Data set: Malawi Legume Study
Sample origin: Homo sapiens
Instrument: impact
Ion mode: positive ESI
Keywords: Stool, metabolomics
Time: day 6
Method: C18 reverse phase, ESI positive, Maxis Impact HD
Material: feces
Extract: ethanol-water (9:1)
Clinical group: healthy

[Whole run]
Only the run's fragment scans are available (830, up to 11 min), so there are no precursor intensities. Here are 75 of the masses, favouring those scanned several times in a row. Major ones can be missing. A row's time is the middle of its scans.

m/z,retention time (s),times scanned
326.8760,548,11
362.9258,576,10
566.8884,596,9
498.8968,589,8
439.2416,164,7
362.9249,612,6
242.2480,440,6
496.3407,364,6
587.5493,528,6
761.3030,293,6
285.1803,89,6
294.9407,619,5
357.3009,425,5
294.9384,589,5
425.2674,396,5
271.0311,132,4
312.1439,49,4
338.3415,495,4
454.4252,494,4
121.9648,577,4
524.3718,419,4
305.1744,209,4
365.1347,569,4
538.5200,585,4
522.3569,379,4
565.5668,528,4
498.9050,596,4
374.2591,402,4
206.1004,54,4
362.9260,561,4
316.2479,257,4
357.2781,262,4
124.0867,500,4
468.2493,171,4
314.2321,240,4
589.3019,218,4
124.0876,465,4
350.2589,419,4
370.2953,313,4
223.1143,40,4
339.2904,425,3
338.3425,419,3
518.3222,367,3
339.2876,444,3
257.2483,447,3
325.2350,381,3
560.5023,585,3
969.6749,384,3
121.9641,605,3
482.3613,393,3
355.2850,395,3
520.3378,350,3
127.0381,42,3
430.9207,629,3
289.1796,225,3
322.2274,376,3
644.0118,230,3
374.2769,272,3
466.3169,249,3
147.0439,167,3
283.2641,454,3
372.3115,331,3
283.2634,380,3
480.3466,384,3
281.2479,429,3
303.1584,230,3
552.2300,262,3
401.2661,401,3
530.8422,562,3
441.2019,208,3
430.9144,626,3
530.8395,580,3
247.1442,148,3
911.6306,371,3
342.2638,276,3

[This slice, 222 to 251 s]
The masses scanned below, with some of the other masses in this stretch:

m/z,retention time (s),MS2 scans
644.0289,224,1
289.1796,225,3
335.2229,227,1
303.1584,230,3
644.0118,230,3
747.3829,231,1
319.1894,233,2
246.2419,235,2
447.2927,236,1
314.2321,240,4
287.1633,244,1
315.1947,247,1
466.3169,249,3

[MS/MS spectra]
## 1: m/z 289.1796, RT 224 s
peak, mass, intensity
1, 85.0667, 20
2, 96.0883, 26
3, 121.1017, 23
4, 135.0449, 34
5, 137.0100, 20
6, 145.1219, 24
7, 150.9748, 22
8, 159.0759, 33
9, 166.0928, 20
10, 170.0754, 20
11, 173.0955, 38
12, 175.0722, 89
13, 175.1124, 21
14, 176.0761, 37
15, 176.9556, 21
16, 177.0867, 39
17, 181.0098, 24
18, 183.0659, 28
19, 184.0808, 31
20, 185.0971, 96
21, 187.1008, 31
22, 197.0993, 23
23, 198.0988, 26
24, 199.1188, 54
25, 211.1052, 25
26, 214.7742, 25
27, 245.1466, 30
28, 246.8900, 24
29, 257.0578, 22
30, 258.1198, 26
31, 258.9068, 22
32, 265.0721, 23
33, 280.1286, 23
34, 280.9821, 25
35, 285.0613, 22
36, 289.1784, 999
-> Best ion formula, uncertain: C18H25O3+.

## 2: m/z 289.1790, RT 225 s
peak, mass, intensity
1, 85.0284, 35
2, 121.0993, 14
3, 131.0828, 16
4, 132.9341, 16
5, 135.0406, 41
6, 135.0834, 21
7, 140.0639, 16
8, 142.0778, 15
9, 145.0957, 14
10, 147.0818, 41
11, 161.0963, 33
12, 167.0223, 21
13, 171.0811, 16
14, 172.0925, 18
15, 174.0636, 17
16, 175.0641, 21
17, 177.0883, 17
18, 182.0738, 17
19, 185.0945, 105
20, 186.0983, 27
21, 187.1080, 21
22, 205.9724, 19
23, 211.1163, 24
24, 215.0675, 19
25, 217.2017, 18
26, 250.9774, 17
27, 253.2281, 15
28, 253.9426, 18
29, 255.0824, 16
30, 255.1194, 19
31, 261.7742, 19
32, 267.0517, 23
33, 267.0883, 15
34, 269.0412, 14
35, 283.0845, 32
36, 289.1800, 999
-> Best ion formula, uncertain: C18H25O3+.

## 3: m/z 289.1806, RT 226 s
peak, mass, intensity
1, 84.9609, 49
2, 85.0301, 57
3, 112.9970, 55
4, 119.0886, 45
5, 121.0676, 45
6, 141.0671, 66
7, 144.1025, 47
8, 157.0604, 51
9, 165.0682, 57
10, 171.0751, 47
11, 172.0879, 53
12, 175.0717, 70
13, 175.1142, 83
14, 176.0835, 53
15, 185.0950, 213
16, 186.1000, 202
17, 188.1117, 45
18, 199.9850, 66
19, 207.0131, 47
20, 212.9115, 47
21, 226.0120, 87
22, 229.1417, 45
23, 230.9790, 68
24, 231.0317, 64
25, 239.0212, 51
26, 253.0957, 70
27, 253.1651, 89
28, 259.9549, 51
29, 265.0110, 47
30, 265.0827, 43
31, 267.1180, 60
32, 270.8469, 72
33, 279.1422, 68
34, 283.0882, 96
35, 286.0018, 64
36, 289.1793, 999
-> Best ion formula, uncertain: C18H25O3+.

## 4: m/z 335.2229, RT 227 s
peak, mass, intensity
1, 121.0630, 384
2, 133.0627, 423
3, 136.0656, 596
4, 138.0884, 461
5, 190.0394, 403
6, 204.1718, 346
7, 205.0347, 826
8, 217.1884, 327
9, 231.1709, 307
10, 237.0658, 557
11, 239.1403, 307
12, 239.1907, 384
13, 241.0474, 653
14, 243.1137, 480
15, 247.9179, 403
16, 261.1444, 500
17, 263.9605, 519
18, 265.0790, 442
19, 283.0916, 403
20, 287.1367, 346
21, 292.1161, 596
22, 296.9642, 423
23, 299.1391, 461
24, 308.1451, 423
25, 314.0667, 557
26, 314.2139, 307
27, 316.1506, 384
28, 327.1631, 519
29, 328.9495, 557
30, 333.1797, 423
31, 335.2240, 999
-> Best ion formula, uncertain: C20H31O4+. A better scan would help confirm this. Some main peaks are unassigned, so the spectrum may be mixed.

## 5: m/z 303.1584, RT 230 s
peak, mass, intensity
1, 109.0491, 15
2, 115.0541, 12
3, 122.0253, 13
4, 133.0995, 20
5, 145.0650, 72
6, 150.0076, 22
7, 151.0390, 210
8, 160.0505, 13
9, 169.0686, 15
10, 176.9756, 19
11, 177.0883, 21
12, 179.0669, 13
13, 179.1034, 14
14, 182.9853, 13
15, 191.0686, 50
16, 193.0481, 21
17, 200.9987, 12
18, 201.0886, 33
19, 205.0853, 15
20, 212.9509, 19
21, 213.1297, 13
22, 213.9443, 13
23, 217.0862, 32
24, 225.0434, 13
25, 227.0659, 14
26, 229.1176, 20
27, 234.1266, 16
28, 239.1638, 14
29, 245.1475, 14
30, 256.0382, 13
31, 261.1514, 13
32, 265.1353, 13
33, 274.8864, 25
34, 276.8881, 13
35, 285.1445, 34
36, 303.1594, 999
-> Best ion formula, uncertain: C18H23O4+.
Peak assignments:
m/z 109.0491 C3H9O4+
m/z 115.0541 C9H7+
m/z 145.0650 C10H9O+
m/z 151.0390 C8H7O3+
m/z 193.0481 C10H9O4+
m/z 205.0853 C12H13O3+
m/z 217.0862 C13H13O3+
m/z 303.1594 C18H23O4+ precursor

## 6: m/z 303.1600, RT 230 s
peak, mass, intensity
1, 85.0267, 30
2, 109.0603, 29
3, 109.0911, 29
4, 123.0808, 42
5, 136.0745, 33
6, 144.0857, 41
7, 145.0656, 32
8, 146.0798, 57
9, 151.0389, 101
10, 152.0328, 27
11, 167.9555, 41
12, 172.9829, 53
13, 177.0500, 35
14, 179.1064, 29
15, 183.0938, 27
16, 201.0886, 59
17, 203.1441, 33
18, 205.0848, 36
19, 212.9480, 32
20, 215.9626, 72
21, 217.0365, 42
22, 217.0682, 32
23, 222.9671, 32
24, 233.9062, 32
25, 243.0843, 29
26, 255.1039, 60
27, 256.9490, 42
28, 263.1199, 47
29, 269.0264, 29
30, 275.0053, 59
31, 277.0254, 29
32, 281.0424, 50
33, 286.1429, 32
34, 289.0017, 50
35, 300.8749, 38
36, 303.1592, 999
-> Best ion formula, uncertain: C18H23O4+.

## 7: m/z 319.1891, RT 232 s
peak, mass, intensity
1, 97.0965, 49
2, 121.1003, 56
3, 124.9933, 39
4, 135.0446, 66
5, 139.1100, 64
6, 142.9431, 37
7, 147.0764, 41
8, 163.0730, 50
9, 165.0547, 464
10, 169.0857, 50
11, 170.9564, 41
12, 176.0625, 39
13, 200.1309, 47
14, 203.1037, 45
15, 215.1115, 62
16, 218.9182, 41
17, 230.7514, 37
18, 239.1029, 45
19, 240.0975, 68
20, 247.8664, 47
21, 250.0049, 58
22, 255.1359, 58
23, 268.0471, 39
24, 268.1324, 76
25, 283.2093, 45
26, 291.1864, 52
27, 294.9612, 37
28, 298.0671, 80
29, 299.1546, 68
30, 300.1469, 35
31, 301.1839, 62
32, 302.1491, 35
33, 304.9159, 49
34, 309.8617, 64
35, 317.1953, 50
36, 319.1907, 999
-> Best ion formula, uncertain: C17H28NaO4+. Another ion of the same compound would help confirm this.

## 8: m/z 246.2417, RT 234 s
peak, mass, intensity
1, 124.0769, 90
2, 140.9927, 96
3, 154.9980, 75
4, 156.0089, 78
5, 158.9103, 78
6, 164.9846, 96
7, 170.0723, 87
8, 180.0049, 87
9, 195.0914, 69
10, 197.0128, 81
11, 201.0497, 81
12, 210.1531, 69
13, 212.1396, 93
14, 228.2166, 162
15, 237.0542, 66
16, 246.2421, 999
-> Best ion formula, uncertain: C14H32NO2+. A better scan would help confirm this.

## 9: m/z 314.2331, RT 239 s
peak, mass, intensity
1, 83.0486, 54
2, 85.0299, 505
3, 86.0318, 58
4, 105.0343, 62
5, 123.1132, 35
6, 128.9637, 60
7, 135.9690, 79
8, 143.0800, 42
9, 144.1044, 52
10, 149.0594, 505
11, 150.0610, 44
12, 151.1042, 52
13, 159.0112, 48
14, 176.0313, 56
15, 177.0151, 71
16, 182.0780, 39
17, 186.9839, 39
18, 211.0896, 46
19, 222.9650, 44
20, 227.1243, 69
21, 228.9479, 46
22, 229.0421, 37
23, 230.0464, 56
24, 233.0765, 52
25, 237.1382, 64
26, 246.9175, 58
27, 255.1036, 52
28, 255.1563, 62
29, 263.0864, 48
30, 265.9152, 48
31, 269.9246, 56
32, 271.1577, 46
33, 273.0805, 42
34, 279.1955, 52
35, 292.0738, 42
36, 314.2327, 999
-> Best ion formula, uncertain: C17H32NO4+.

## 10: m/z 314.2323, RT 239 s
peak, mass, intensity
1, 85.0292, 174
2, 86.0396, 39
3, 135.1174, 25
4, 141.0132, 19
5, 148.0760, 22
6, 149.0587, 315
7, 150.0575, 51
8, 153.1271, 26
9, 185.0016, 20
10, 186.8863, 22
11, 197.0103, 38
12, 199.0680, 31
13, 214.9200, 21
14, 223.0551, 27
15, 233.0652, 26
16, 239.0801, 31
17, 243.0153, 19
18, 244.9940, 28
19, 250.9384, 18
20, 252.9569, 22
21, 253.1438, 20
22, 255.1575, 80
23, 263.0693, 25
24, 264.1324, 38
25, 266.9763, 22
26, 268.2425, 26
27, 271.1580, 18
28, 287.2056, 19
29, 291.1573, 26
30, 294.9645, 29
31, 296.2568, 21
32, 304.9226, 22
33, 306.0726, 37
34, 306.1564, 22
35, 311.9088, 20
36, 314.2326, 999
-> Best ion formula, uncertain: C17H32NO4+. Likely class: Fatty Acyls.
Peak assignments:
m/z 85.0292 C4H5O2+
m/z 135.1174 C10H15+
m/z 148.0760 C9H10NO+
m/z 149.0587 C9H9O2+
m/z 153.1271 C10H17O+
m/z 255.1575 C14H23O4+
m/z 314.2326 C17H32NO4+ precursor

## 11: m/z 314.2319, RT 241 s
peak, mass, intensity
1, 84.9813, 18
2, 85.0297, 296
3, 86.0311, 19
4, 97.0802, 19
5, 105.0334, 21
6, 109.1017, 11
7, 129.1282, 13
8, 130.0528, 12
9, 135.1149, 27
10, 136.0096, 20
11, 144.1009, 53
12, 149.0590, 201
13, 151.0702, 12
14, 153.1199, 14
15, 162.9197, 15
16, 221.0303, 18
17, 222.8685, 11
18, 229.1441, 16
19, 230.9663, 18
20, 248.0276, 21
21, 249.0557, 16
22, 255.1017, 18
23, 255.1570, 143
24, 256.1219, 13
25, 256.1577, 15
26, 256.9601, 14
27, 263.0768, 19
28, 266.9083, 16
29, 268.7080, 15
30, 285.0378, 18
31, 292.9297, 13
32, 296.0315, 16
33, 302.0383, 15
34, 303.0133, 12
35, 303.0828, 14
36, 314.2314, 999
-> Level 3: CAR 10:1 | C17H31NO4 | [M+H]+.
Peak assignments:
m/z 85.0297 C4H5O2+
m/z 105.0334 C7H5O+
m/z 129.1282 C8H17O+
m/z 144.1009 C7H14NO2+
m/z 149.0590 C9H9O2+
m/z 229.1441 C12H21O4+
m/z 314.2314 C17H32NO4+ precursor

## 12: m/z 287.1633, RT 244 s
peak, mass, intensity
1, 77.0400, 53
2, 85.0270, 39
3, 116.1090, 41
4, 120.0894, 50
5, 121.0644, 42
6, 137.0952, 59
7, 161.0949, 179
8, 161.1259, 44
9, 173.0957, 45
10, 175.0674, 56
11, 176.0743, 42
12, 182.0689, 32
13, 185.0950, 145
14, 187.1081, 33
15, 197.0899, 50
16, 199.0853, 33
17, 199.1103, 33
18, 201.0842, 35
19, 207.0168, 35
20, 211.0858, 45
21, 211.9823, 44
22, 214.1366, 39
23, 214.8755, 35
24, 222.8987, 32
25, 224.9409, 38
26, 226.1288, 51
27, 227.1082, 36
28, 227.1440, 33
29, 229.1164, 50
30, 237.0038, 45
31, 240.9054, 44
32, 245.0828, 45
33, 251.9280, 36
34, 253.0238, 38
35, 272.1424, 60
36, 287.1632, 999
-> Best ion formula, uncertain: C18H23O3+.

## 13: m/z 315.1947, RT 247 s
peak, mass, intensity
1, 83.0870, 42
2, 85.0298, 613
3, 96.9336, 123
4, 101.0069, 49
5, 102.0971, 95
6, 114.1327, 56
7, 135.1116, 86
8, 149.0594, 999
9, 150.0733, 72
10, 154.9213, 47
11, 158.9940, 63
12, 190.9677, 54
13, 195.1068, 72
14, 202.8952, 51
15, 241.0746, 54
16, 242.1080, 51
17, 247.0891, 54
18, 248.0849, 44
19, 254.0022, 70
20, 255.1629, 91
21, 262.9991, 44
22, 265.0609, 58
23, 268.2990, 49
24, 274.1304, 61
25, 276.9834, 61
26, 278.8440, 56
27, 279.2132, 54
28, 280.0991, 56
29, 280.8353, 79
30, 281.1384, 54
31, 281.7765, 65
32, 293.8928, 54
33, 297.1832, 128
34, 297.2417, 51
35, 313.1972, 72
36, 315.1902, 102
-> Likely formula C20H26O3 ([M+H]+, ion C20H27O3+).
Peak assignments:
m/z 149.0594 C9H9O2+
m/z 297.1832 C20H25O2+
Ranked candidates for C20H26O3 [M+H]+:
Estradiol acetate, CC(=O)Oc1ccc2c(c1)CCC1C2CCC2(C)C(O)CCC12 34%
COc1cc2c(ccc1=O)C1CCC3(C)C(O)CCC3C1CC2 3%
something else 63%

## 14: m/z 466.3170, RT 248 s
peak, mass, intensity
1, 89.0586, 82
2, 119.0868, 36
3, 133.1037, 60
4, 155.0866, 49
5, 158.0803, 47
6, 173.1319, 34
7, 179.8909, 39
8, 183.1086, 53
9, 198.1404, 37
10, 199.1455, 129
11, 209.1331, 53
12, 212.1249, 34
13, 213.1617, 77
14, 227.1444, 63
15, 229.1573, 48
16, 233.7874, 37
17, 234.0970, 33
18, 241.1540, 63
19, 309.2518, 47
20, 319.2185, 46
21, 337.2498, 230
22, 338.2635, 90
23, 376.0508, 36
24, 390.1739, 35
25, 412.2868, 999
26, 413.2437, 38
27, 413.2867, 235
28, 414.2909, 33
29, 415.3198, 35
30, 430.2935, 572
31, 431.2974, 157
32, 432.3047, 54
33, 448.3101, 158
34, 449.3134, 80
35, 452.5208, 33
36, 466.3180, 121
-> Tentatively glycocholic acid, CC(CCC(=O)NCC(=O)O)C1CCC2C3C(O)CC4CC(O)CCC4(C)C3CC(O)C12C (C26H43NO6, [M+H]+). Likely class: Steroids and steroid derivatives.
Peak assignments:
m/z 155.0866 C12H11+
m/z 158.0803 C7H12NO3+
m/z 209.1331 C16H17+
m/z 227.1444 C16H19O+
m/z 229.1573 C16H21O+
m/z 412.2868 C26H38NO3+
m/z 413.2867 C23H41O6+
m/z 430.2935 C26H40NO4+
m/z 466.3180 C26H44NO6+ precursor
Ranked candidates for C26H43NO6 [M+H]+:
glycocholic acid, CC(CCC(=O)NCC(=O)O)C1CCC2C3C(O)CC4CC(O)CCC4(C)C3CC(O)C12C 67%
CC(CCC(=O)NCC(=O)O)C1CCC2C3(O)CCC4CC(O)CCC4(C)C3CC(O)C12C 4%
something else 29%

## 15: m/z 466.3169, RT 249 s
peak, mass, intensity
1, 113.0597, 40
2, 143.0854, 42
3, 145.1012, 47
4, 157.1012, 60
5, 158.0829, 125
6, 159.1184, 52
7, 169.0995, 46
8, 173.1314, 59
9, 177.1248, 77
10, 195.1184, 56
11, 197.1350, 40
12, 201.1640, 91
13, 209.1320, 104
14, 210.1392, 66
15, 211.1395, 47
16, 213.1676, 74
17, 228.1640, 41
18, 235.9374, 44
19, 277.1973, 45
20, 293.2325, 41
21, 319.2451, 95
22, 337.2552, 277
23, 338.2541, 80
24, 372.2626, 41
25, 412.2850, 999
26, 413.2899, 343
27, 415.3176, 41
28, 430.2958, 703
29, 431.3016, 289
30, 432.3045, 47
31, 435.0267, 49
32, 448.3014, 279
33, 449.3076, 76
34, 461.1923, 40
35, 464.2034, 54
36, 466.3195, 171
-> Tentative: glycocholic acid (C26H43NO6, [M+H]+), C12CC(O)C3(C)C(C(C)CCC(=O)NCC(=O)O)CCC3C1C(O)CC1CC(O)CCC12C, or a close isomer. Class: Steroids and steroid derivatives.
Peak assignments:
m/z 157.1012 C12H13+
m/z 173.1314 C13H17+
m/z 201.1640 C15H21+
m/z 209.1320 C16H17+
m/z 293.2325 C15H33O5+
m/z 337.2552 C24H33O+
m/z 338.2541 C16H36NO6+
m/z 412.2850 C26H38NO3+
m/z 430.2958 C26H40NO4+
m/z 466.3195 C26H44NO6+ precursor

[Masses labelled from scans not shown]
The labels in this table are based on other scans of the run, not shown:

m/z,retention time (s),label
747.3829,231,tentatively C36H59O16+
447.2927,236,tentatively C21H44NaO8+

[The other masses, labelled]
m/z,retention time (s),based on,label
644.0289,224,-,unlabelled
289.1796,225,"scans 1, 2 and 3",tentatively C18H25O3+
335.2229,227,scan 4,tentatively C20H31O4+ (the spectrum may be mixed)
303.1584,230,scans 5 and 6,tentatively C18H23O4+
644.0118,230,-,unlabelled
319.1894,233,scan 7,tentatively C17H28NaO4+
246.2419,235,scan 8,tentatively C14H32NO2+
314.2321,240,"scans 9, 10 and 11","CAR 10:1, C17H31NO4 [M+H]+"
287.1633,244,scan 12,tentatively C18H23O3+
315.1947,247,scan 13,probably C20H26O3 [M+H]+
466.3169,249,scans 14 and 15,"tentatively glycocholic acid, C26H43NO6 [M+H]+"